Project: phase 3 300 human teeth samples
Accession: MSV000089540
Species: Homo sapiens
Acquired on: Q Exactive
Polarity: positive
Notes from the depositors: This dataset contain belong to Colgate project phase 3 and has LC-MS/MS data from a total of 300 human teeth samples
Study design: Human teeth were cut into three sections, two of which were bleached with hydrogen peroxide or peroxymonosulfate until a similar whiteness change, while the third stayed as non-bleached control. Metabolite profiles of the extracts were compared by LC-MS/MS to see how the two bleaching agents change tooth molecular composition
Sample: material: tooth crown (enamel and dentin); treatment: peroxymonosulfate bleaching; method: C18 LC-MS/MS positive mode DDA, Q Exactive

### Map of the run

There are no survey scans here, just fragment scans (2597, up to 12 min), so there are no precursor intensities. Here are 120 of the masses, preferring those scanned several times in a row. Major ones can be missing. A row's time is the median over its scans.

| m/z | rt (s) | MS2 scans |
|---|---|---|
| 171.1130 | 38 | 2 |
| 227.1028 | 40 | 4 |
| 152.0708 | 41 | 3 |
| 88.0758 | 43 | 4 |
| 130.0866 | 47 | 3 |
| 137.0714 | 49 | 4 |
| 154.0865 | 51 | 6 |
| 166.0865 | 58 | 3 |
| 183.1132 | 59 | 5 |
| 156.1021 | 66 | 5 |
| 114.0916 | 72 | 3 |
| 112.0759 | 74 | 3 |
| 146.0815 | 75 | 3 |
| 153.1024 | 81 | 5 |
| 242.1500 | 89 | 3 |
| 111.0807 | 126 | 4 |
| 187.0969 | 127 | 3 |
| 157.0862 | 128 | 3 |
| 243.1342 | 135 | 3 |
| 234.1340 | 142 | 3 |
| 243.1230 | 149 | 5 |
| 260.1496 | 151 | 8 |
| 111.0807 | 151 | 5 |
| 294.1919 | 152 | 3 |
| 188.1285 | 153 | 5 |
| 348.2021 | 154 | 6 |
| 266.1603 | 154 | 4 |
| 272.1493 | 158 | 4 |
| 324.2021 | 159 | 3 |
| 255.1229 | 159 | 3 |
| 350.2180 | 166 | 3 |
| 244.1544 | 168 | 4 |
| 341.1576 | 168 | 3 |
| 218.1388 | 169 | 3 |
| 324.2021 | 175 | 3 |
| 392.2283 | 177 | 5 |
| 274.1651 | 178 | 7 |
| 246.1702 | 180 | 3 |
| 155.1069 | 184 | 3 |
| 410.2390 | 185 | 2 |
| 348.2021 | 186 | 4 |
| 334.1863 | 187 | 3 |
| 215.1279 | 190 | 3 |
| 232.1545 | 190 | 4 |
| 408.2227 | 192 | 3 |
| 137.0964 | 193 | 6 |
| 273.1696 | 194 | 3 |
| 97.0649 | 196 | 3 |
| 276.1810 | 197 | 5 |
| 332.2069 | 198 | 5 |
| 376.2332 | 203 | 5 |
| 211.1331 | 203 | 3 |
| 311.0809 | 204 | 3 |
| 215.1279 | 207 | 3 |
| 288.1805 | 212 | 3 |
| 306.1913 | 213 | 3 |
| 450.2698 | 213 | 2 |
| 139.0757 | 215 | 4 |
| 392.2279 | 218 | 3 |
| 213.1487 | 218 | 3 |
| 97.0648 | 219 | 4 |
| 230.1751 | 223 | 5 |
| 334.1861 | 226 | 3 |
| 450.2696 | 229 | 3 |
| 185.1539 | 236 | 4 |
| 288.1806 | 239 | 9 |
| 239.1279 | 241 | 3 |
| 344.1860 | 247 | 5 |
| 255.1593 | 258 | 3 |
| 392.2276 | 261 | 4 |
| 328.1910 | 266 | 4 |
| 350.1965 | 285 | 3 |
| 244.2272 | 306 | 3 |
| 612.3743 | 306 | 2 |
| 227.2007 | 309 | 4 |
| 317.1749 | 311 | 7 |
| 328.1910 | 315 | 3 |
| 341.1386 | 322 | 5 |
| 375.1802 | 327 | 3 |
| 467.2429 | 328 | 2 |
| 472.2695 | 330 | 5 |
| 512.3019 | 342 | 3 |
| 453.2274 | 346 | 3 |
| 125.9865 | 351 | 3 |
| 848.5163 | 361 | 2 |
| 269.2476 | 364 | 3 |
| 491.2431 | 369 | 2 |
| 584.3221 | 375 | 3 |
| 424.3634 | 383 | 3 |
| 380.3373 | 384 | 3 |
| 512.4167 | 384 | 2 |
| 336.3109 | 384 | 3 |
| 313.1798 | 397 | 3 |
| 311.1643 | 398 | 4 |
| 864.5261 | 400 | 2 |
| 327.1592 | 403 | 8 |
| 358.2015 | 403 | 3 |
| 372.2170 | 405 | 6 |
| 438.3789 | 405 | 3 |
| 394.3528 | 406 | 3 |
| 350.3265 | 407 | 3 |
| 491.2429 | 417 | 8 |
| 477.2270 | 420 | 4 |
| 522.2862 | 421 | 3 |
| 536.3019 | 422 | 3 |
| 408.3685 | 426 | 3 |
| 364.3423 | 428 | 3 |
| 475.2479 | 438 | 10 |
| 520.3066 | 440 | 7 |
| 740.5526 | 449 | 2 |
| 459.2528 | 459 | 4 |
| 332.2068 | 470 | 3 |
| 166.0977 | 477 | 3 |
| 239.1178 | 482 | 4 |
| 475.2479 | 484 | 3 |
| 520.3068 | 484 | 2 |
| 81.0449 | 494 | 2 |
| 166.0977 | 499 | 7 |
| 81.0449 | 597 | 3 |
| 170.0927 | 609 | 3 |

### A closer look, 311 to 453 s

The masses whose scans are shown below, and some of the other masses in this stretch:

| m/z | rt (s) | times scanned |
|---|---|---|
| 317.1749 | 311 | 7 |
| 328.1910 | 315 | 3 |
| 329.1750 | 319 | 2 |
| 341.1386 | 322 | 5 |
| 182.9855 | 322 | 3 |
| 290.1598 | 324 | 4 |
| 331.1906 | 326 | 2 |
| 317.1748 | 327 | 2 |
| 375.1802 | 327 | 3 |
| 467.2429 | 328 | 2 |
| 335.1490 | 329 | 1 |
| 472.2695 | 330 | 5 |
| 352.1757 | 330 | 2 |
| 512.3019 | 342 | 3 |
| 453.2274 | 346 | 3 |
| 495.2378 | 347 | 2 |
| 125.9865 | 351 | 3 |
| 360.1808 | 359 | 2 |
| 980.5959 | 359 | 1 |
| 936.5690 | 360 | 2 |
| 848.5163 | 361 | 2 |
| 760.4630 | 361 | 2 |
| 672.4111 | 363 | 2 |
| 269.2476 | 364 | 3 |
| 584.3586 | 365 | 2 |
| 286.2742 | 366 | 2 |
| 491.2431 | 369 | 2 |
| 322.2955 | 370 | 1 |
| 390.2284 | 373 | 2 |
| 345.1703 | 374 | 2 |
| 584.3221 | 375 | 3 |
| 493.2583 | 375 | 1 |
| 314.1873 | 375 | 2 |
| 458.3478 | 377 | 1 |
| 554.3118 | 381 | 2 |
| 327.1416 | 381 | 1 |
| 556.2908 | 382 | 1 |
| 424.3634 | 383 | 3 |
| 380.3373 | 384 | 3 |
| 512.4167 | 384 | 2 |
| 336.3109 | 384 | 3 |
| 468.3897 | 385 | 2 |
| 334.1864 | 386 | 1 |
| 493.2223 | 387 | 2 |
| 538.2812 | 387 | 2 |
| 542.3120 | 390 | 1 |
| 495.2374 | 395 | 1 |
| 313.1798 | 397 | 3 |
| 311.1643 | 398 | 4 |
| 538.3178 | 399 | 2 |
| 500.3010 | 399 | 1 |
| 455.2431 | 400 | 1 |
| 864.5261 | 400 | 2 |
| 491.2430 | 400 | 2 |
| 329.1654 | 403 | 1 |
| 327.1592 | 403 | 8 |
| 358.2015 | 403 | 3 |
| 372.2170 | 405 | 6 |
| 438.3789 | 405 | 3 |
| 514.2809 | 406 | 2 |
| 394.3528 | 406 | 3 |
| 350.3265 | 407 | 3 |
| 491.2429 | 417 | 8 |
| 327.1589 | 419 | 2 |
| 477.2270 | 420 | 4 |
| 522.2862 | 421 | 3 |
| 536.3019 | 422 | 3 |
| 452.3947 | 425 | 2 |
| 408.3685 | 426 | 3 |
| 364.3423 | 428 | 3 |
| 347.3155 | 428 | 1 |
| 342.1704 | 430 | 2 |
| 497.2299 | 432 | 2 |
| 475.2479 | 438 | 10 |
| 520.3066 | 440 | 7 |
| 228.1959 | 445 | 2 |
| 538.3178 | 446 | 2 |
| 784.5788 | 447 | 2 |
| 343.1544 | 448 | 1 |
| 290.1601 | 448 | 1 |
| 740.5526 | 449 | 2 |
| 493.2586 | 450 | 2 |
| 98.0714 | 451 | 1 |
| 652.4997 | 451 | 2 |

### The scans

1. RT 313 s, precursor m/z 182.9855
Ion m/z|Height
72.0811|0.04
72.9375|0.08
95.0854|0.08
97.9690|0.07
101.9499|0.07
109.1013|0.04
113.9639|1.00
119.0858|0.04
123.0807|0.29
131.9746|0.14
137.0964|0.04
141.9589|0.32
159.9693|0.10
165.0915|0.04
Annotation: Reads as inorganic or metal-containing ion.

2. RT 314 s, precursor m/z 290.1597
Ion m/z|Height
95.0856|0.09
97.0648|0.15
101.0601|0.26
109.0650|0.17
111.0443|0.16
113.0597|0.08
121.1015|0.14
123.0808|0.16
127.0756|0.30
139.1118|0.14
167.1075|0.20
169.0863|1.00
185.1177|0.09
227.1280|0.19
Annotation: Likely formula C13H20O6 ([M+NH4]+, ion C13H24NO6+).
Candidates for C13H20O6 [M+NH4]+, with the chance of each:
  5% 6,8-dioxotridecanedioic acid, O=C(O)CCCCC(=O)CC(=O)CCCCC(=O)O
  3% CCC1CC(=O)OC(C)CC(=O)OC(C)CC(=O)O1
  3% CC(C)(CC(=O)CC(=O)CC(C)(C)C(=O)O)C(=O)O (in silico)
  89% not listed
Peak assignments:
  227.1280: C12H19O4+ (CH5NO2 lost)
  185.1177: C10H17O3+
  169.0863: C9H13O3+
  167.1075: C10H15O2+
  139.1118: C9H15O+
  127.0756: C7H11O2+
  121.1015: C9H13+
  113.0597: C6H9O2+
  111.0443: C6H7O2+
  109.0650: C7H9O+
  101.0601: C5H9O2+
  97.0648: C6H9O+
  95.0856: C7H11+

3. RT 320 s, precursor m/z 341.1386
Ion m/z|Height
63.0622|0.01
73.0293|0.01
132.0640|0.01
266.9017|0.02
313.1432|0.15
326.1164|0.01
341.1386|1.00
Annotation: Best ion formula, uncertain: C20H21O5+.
Peak assignments:
  341.1386: C20H21O5+ (precursor)
  313.1432: C19H21O4+ (CO lost)
  73.0293: C3H5O2+

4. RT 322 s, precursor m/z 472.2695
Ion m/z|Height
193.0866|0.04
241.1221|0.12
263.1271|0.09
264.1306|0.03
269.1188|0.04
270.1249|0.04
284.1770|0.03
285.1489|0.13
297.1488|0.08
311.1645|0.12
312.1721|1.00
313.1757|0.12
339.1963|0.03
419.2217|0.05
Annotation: Likely formula C27H34O6 ([M+NH4]+, ion C27H38NO6+).
Peak assignments:
  419.2217: C27H31O4+ (2 H2O + NH3 lost)
  312.1721: C20H24O3+•
  311.1645: C20H23O3+
  297.1488: C19H21O3+
  285.1489: C18H21O3+
  241.1221: C16H17O2+

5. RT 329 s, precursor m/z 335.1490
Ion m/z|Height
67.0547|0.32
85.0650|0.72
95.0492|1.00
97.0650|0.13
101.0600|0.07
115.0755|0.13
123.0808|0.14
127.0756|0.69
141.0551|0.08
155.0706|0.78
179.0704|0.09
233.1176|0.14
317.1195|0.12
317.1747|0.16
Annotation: Best ion formula, uncertain: C18H23O6+.
Peak assignments:
  233.1176: C14H17O3+
  179.0704: C10H11O3+
  155.0706: C8H11O3+
  141.0551: C7H9O3+
  127.0756: C7H11O2+
  115.0755: C6H11O2+
  101.0600: C5H9O2+
  97.0650: C6H9O+
  95.0492: C6H7O+
  85.0650: C5H9O+
  67.0547: C5H7+

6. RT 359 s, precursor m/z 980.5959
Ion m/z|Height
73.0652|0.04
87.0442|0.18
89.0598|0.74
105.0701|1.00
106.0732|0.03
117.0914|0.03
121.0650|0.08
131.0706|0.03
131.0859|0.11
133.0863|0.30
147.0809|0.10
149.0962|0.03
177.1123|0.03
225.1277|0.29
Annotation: Low-mass fragments fit 133.0863 C6H13O3+, 131.0859 C10H11+, 121.0650 C8H9O+, 105.0701 C8H9+, 89.0598 C4H9O2+, 87.0442 C4H7O2+. Possible markers: 133.0863 (polyethylene glycol unit), 89.0598 (polyethylene glycol unit). No formula scored well. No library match.

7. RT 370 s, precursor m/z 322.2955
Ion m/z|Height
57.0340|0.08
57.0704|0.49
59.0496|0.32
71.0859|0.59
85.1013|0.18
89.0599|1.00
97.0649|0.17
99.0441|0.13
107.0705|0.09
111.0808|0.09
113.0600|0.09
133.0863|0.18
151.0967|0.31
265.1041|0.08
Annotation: Likely formula C17H36O4 ([M+NH4]+, ion C17H40NO4+). Likely class: Organooxygen compounds.
Candidates for C17H36O4 [M+NH4]+, with the chance of each:
  47% 2-[2-(2-undecoxyethoxy)ethoxy]ethanol, CCCCCCCCCCCOCCOCCOCCO
  53% not listed
Peak assignments:
  151.0967: C6H15O4+
  113.0600: C6H9O2+
  111.0808: C7H11O+
  107.0705: C4H11O3+
  99.0441: C5H7O2+
  97.0649: C6H9O+
  85.1013: C6H13+
  71.0859: C5H11+
  59.0496: C3H7O+
  57.0704: C4H9+
  57.0340: C3H5O+

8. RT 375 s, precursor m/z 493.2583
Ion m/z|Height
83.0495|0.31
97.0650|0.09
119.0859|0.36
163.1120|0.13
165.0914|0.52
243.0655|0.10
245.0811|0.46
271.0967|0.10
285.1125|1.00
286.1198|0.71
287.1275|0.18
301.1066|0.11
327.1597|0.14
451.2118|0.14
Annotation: Best ion formula, uncertain: C30H37O6+.
Peak assignments:
  451.2118: C27H31O6+ (C3H6 lost)
  327.1597: C20H23O4+
  301.1066: C17H17O5+
  287.1275: C17H19O4+
  286.1198: C17H18O4+•
  285.1125: C17H17O4+
  271.0967: C16H15O4+
  245.0811: C14H13O4+
  243.0655: C14H11O4+
  165.0914: C10H13O2+
  163.1120: C11H15O+
  119.0859: C9H11+
  97.0650: C6H9O+
  83.0495: C5H7O+

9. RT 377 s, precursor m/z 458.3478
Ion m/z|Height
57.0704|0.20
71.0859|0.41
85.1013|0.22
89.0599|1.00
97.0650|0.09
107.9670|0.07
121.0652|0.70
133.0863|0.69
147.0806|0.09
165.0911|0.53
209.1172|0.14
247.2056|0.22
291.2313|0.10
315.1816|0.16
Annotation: [M+NH4]+ of C25H44O6; a weak lead is CCCCCCCCCc1ccc(OCCOCCOCCOCCOCCO)cc1 or something close to it. Likely class: Benzene and substituted derivatives.
Candidates for C25H44O6 [M+NH4]+, with the chance of each:
  17% CCCCCCCCCc1ccc(OCCOCCOCCOCCOCCO)cc1
  13% CCCCCCC(C)(C)c1ccc(OCCOCCOCCOCCOCCO)cc1
  70% not listed
Peak assignments:
  315.1816: C16H27O6+
  247.2056: C17H27O+
  209.1172: C12H17O3+
  165.0911: C10H13O2+
  147.0806: C10H11O+
  121.0652: C8H9O+
  97.0650: C6H9O+
  85.1013: C6H13+
  71.0859: C5H11+
  57.0704: C4H9+

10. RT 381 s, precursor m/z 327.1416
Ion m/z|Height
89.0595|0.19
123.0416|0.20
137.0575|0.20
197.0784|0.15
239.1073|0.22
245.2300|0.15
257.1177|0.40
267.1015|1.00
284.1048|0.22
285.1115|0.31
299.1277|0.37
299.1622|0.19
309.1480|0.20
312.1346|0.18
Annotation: Best ion formula, uncertain: C14H24NaO7+. The call may need more than this one scan.

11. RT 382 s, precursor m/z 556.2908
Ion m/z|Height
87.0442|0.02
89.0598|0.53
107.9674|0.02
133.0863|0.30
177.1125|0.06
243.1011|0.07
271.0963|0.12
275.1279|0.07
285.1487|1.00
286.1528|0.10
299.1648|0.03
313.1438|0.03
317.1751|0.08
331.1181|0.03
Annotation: Low-mass fragments fit 133.0863 C6H13O3+, 89.0598 C4H9O2+. Possible markers: 133.0863 (polyethylene glycol unit), 89.0598 (polyethylene glycol unit). No formula scored well. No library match.

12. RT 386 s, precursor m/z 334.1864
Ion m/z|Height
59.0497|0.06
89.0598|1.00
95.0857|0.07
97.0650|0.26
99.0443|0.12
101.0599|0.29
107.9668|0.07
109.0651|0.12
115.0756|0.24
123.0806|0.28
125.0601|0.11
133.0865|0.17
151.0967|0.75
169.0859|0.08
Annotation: Ranked ion formulas (unconfirmed): C15H28NO7+ 0.87. Assuming C15H28NO7+: fragments: 169.0859 C9H13O3+, 151.0967 C6H15O4+, 133.0865 C6H13O3+, 125.0601 C7H9O2+, 115.0756 C6H11O2+, 109.0651 C7H9O+, 101.0599 C5H9O2+, 99.0443 C5H7O2+, 97.0650 C6H9O+, 95.0857 C7H11+, 89.0598 C4H9O2+, 59.0497 C3H7O+. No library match.

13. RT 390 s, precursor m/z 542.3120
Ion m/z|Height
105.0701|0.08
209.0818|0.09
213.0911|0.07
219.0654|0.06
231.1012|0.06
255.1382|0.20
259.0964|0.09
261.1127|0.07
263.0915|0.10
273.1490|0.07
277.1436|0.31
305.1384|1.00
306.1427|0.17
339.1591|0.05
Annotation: Ranked ion formulas (unconfirmed): C31H44NO7+ 0.69. Assuming C31H44NO7+: fragments: 339.1591 C21H23O4+, 305.1384 C17H21O5+, 277.1436 C16H21O4+, 273.1490 C17H21O3+, 263.0915 C14H15O5+, 261.1127 C15H17O4+, 259.0964 C15H15O4+, 255.1382 C17H19O2+, 231.1012 C14H15O3+, 219.0654 C12H11O4+, 213.0911 C14H13O2+, 209.0818 C11H13O4+, 105.0701 C8H9+. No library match.

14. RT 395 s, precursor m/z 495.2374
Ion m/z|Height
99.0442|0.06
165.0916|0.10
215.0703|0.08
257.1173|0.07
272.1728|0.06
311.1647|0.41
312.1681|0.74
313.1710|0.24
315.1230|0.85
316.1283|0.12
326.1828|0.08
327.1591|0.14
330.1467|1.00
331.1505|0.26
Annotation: Low-mass fragments fit 165.0916 C10H13O2+, 99.0442 C5H7O2+. Ranked ion formulas (unconfirmed): C21H39N2O9S+ 0.10. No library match.

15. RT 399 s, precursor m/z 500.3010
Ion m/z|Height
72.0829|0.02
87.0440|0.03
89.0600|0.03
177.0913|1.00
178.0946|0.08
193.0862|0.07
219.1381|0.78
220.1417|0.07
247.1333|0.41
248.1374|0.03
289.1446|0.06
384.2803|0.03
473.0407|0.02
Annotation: Best ion formula, uncertain: C29H42NO6+.
Peak assignments:
  289.1446: C17H21O4+
  247.1333: C15H19O3+
  219.1381: C14H19O2+
  193.0862: C11H13O3+
  177.0913: C11H13O2+

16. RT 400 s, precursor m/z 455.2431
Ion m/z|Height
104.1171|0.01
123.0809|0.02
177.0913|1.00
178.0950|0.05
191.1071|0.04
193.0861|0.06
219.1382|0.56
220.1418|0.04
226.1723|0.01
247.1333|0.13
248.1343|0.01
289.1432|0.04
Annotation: Best ion formula, uncertain: C27H35O6+.
Peak assignments:
  247.1333: C15H19O3+
  219.1382: C14H19O2+
  193.0861: C11H13O3+
  191.1071: C12H15O2+
  177.0913: C11H13O2+

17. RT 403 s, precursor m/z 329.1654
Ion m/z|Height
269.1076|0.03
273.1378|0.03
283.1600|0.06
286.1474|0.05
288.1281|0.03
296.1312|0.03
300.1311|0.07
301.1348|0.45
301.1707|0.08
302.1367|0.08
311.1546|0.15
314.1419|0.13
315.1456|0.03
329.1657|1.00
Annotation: Losses from the precursor: H2O to 311.1546, CO to 301.1707, C2H4 to 301.1348. Ranked ion formulas (unconfirmed): C22H21N2O+ 0.91. Top candidate: [M+H]+ of C22H20N2O. Assuming C22H21N2O+: fragment formulas: 311.1546 C22H19N2+, 301.1707 C21H21N2+, 301.1348 C20H17N2O+, 269.1076 C19H13N2+. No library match.

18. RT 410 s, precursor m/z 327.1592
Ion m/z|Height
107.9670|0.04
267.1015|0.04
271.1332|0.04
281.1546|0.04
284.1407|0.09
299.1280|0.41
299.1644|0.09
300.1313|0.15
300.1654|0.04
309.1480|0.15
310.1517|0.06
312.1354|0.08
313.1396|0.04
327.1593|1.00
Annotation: Likely formula C20H22O4 ([M+H]+, ion C20H23O4+).
Peak assignments:
  327.1593: C20H23O4+ (precursor)
  312.1354: C19H20O4+•
  309.1480: C20H21O3+ (H2O lost)
  299.1644: C19H23O3+ (CO lost)
  299.1280: C18H19O4+ (C2H4 lost)
  284.1407: C18H20O3+•
  281.1546: C19H21O2+ (CH2O2 lost)
  271.1332: C17H19O3+ (C3H4O lost)
  267.1015: C17H15O3+ (C3H8O lost)

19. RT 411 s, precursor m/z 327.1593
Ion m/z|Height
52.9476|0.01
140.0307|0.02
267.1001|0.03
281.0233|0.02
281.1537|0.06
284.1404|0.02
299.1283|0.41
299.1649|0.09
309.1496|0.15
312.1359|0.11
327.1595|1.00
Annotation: The ion is C20H23O4+.
Peak assignments:
  327.1595: C20H23O4+ (precursor)
  312.1359: C19H20O4+•
  309.1496: C20H21O3+ (H2O lost)
  299.1649: C19H23O3+ (CO lost)
  299.1283: C18H19O4+ (C2H4 lost)
  281.1537: C19H21O2+ (CH2O2 lost)

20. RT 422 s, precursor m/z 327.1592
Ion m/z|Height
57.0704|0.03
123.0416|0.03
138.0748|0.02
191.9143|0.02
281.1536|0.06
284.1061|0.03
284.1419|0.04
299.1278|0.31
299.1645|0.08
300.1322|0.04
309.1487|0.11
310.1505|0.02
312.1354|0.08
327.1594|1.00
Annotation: The ion is C20H23O4+.
Peak assignments:
  327.1594: C20H23O4+ (precursor)
  312.1354: C19H20O4+•
  309.1487: C20H21O3+ (H2O lost)
  299.1645: C19H23O3+ (CO lost)
  299.1278: C18H19O4+ (C2H4 lost)
  284.1419: C18H20O3+•
  281.1536: C19H21O2+ (CH2O2 lost)
  57.0704: C4H9+

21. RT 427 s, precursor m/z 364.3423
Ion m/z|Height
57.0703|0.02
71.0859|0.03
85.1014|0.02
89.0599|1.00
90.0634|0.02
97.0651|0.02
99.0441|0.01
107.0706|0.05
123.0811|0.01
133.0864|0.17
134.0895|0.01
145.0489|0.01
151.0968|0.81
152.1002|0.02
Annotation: [M+NH4]+ of C20H42O4; a weak lead is 2-[2-(2-tetradecoxyethoxy)ethoxy]ethanol, CCCCCCCCCCCCCCOCCOCCOCCO or something close to it. Likely class: Organooxygen compounds.
Peak assignments:
  151.0968: C6H15O4+
  107.0706: C4H11O3+

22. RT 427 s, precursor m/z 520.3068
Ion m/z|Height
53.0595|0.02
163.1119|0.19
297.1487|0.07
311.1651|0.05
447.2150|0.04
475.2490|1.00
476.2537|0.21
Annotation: Losses from the precursor: C2H7N to 475.2490. Low-mass fragments fit 163.1119 C11H15O+. Ranked ion formulas (unconfirmed): C32H42NO5+ 0.49. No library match.

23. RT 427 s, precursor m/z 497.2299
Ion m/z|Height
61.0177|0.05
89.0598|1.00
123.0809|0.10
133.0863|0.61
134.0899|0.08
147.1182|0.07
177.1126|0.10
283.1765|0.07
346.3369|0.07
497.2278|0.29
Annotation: Low-mass fragments fit 133.0863 C6H13O3+, 89.0598 C4H9O2+. Possible markers: 133.0863 (polyethylene glycol unit), 89.0598 (polyethylene glycol unit). No formula scored well. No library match.

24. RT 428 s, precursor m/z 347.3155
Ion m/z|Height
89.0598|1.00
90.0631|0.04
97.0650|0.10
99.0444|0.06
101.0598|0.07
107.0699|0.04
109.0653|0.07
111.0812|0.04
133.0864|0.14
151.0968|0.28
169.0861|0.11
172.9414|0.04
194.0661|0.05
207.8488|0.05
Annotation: Elutes with scan 21, and together they fit one molecule, C20H42O4, as [M+NH4]+ there and [M+H]+ here. [M+H]+ of C20H42O4; a weak lead is 2-[2-(2-tetradecoxyethoxy)ethoxy]ethanol, CCCCCCCCCCCCCCOCCOCCOCCO or something close to it. Likely class: Organooxygen compounds.
Peak assignments:
  151.0968: C6H15O4+
  111.0812: C7H11O+
  109.0653: C7H9O+
  101.0598: C5H9O2+
  99.0444: C5H7O2+
  97.0650: C6H9O+

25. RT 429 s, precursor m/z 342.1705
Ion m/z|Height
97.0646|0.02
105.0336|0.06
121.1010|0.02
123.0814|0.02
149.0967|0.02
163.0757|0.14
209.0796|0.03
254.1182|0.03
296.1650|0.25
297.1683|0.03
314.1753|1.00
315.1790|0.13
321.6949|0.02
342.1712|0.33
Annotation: The ion is C20H24NO4+.
Peak assignments:
  342.1712: C20H24NO4+ (precursor)
  314.1753: C19H24NO3+ (CO lost)
  296.1650: C19H22NO2+ (CH2O2 lost)
  163.0757: C10H11O2+
  105.0336: C7H5O+

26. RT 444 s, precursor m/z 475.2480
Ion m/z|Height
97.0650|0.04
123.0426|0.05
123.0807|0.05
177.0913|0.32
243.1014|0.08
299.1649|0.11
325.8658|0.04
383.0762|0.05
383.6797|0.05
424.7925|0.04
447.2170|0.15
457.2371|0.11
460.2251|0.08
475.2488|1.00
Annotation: Best ion formula, uncertain: C30H35O5+. This ion alone may not settle the call.
Peak assignments:
  475.2488: C30H35O5+ (precursor)
  460.2251: C29H32O5+•
  457.2371: C30H33O4+ (H2O lost)
  447.2170: C28H31O5+ (C2H4 lost)
  299.1649: C19H23O3+
  243.1014: C15H15O3+
  177.0913: C11H13O2+
  97.0650: C6H9O+

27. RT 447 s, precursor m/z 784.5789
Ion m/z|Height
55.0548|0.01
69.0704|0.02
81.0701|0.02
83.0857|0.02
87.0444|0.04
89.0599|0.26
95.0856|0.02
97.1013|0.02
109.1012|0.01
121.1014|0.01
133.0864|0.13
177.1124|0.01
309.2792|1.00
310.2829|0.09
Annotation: Likely formula C40H78O13 ([M+NH4]+, ion C40H82NO13+).
Candidates for C40H78O13 [M+NH4]+, with the chance of each:
  20% CCCCCCCCC=CCCCCCCCC(=O)OCCOCCOCCOCCOCCOCCOCCOCCOCCOCCOCCO (in silico)
  80% not listed
Peak assignments:
  309.2792: C20H37O2+
  133.0864: C6H13O3+
  89.0599: C4H9O2+

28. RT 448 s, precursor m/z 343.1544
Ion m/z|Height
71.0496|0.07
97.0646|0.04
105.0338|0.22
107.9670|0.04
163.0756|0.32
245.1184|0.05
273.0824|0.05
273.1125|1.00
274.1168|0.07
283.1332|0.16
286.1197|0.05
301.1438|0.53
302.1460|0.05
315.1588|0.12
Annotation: The ion is C20H23O5+.
Peak assignments:
  315.1588: C19H23O4+ (CO lost)
  301.1438: C18H21O4+ (C2H2O lost)
  283.1332: C18H19O3+ (C2H4O2 lost)
  273.1125: C16H17O4+ (C4H6O lost)
  245.1184: C15H17O3+ (C5H6O2 lost)
  163.0756: C10H11O2+
  105.0338: C7H5O+
  97.0646: C6H9O+
  71.0496: C4H7O+

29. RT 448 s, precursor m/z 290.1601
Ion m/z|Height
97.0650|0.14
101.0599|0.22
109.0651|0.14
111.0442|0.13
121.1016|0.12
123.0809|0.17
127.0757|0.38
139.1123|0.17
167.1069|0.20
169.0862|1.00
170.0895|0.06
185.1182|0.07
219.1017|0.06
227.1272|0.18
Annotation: Likely formula C13H20O6 ([M+NH4]+, ion C13H24NO6+).
Candidates for C13H20O6 [M+NH4]+, with the chance of each:
  5% 6,8-dioxotridecanedioic acid, O=C(O)CCCCC(=O)CC(=O)CCCCC(=O)O
  3% CCC1CC(=O)OC(C)CC(=O)OC(C)CC(=O)O1
  3% CC(C)(CC(=O)CC(=O)CC(C)(C)C(=O)O)C(=O)O (in silico)
  89% not listed
Peak assignments:
  219.1017: C13H15O3+
  185.1182: C10H17O3+
  169.0862: C9H13O3+
  167.1069: C10H15O2+
  139.1123: C9H15O+
  127.0757: C7H11O2+
  121.1016: C9H13+
  111.0442: C6H7O2+
  109.0651: C7H9O+
  101.0599: C5H9O2+
  97.0650: C6H9O+

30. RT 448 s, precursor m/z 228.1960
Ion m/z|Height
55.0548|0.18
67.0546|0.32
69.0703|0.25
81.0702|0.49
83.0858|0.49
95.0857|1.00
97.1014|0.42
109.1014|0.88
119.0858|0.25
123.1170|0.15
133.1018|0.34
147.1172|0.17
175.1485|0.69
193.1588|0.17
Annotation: The ion is C13H26NO2+. Likely class: Fatty Acyls.
Peak assignments:
  193.1588: C13H21O+ (H2O + NH3 lost)
  175.1485: C13H19+ (2 H2O + NH3 lost)
  147.1172: C11H15+
  133.1018: C10H13+
  123.1170: C9H15+
  119.0858: C9H11+
  109.1014: C8H13+
  97.1014: C7H13+
  95.0857: C7H11+
  83.0858: C6H11+
  81.0702: C6H9+
  69.0703: C5H9+
  67.0546: C5H7+
  55.0548: C4H7+

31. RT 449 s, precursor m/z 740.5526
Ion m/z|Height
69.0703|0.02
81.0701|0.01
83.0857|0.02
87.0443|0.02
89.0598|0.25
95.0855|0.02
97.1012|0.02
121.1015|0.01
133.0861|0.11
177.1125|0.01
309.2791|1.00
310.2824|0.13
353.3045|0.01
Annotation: Likely formula C38H74O12 ([M+NH4]+, ion C38H78NO12+). Likely class: Fatty Acyls.
Candidates for C38H74O12 [M+NH4]+, with the chance of each:
  22% CCCCCCCCC=CCCCCCCCC(=O)OCCOCCOCCOCCOCCOCCOCCOCCOCCOCCO (in silico)
  78% not listed
Peak assignments:
  309.2791: C20H37O2+
  133.0861: C6H13O3+
  89.0598: C4H9O2+

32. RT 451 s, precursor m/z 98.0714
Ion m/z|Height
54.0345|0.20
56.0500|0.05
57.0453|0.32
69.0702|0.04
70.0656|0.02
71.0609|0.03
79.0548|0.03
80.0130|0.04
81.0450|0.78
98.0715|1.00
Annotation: The ion is C4H8N3+.
Peak assignments:
  98.0715: C4H8N3+ (precursor)
  81.0450: C4H5N2+ (NH3 lost)
  57.0453: C2H5N2+ (C2H3N lost)
  56.0500: C3H6N+ (CH2N2 lost)
  54.0345: C3H4N+ (CH4N2 lost)

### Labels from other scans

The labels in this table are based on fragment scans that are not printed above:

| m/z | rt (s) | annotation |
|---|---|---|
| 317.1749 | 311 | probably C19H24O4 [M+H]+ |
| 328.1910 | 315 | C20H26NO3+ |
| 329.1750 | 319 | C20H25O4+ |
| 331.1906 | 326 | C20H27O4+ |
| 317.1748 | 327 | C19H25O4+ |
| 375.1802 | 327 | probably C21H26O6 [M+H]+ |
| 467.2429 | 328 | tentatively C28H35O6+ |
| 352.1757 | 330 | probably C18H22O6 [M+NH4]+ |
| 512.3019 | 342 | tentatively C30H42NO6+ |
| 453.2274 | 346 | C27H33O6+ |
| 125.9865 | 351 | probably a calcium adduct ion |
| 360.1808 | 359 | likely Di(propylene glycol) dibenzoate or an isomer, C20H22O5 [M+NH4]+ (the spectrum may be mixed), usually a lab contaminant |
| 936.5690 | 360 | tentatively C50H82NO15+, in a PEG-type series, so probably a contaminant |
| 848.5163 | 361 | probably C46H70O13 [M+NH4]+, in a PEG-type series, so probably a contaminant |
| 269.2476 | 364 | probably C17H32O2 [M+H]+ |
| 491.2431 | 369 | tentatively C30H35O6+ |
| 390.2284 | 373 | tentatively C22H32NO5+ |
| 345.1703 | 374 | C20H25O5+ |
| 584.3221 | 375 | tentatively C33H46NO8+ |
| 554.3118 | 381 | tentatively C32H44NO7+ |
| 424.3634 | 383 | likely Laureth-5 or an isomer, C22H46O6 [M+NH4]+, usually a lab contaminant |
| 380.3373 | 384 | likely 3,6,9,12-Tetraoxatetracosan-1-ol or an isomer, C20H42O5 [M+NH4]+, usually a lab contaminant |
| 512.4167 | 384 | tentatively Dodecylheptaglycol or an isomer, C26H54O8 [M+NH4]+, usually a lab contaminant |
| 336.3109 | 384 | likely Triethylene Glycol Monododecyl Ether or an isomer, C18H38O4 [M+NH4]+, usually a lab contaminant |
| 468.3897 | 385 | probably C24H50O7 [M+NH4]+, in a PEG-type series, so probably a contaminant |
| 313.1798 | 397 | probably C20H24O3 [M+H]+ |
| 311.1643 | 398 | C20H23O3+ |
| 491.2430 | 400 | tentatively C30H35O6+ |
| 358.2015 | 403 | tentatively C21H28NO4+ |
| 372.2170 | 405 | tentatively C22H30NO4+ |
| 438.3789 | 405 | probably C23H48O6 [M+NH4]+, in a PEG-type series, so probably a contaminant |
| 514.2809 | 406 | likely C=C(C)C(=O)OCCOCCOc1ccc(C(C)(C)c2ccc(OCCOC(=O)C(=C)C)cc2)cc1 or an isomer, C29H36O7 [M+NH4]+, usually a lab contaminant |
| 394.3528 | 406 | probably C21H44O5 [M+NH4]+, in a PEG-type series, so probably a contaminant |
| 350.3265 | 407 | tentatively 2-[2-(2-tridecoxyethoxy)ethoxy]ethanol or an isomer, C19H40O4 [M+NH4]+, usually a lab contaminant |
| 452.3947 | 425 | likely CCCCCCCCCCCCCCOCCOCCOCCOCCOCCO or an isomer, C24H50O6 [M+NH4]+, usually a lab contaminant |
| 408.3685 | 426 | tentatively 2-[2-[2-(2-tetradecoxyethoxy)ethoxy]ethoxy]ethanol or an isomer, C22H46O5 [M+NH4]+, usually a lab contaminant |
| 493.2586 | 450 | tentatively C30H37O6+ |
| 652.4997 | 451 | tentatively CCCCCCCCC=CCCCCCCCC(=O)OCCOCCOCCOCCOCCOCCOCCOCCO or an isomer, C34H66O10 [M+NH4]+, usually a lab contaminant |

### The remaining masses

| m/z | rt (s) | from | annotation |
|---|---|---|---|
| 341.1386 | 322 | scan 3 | tentatively C20H21O5+ |
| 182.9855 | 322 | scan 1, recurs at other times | probably an inorganic or metal-containing ion (perhaps background, or a peak's tail) |
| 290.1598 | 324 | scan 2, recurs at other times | probably C13H20O6 [M+NH4]+ (perhaps background, or a peak's tail) |
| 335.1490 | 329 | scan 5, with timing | probably [M+H]+ of the molecule that gives 352.1757 (C18H22O6) |
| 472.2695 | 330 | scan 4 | probably C27H34O6 [M+NH4]+ |
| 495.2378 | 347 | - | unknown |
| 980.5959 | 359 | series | likely an ethoxylated polymer, in a series 44.026 Da apart in neutral mass |
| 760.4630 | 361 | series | likely an ethoxylated polymer, in a series 44.026 Da apart in neutral mass |
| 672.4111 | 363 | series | likely an ethoxylated polymer, in a series 44.026 Da apart in neutral mass |
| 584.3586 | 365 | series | likely an ethoxylated polymer, in a series 44.026 Da apart in neutral mass |
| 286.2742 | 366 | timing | probably [M+NH4]+ of the molecule that gives 269.2476 (C17H32O2) |
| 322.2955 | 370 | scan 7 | probably C17H36O4 [M+NH4]+ |
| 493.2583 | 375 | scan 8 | tentatively C30H37O6+ |
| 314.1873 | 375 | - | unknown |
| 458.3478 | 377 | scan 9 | tentatively CCCCCCCCCc1ccc(OCCOCCOCCOCCOCCO)cc1 or an isomer, C25H44O6 [M+NH4]+, usually a lab contaminant |
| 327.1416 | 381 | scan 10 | tentatively C14H24NaO7+ |
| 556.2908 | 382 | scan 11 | unknown |
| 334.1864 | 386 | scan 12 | unknown |
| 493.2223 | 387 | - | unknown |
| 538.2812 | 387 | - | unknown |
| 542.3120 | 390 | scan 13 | unknown |
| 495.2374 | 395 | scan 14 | unknown |
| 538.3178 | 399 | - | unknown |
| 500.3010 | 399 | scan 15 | tentatively C29H42NO6+ |
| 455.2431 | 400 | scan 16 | tentatively C27H35O6+ |
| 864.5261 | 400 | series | likely an ethoxylated polymer, in a series 44.026 Da apart in neutral mass |
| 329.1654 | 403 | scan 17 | unknown |
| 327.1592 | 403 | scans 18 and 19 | probably C20H22O4 [M+H]+ |
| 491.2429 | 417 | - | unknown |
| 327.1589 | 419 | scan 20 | C20H23O4+ |
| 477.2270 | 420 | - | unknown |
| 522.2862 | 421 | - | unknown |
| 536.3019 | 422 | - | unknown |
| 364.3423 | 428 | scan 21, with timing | probably [M+NH4]+ of the molecule that gives 347.3155 (tentatively 2-[2-(2-tetradecoxyethoxy)ethoxy]ethanol or an isomer), usually a lab contaminant |
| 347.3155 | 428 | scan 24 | tentatively 2-[2-(2-tetradecoxyethoxy)ethoxy]ethanol or an isomer, C20H42O4 [M+H]+, usually a lab contaminant |
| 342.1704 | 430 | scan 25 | C20H24NO4+ |
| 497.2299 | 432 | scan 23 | unknown |
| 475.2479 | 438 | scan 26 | tentatively C30H35O5+ |
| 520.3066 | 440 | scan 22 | unknown |
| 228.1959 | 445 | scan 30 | C13H26NO2+ |
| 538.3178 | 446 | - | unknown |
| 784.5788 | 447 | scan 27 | probably C40H78O13 [M+NH4]+ |
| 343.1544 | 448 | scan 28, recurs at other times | C20H23O5+ (perhaps background, or a peak's tail) |
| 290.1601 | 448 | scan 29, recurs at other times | probably C13H20O6 [M+NH4]+ (perhaps background, or a peak's tail) |
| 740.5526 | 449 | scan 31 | probably C38H74O12 [M+NH4]+ |
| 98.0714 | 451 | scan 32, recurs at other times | C4H8N3+ (perhaps background, or a peak's tail) |

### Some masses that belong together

- At 330 s, 2 masses probably come from one molecule, C18H22O6: 352.1757 [M+NH4]+ and 335.1490 [M+H]+.
- At 364 s, 2 masses probably come from one molecule, C17H32O2: 269.2476 [M+H]+ and 286.2742 [M+NH4]+.
- At 428 s, 2 masses probably come from one molecule, tentatively 2-[2-(2-tetradecoxyethoxy)ethoxy]ethanol or an isomer (C20H42O4), usually a lab contaminant: 347.3155 [M+H]+ and 364.3423 [M+NH4]+.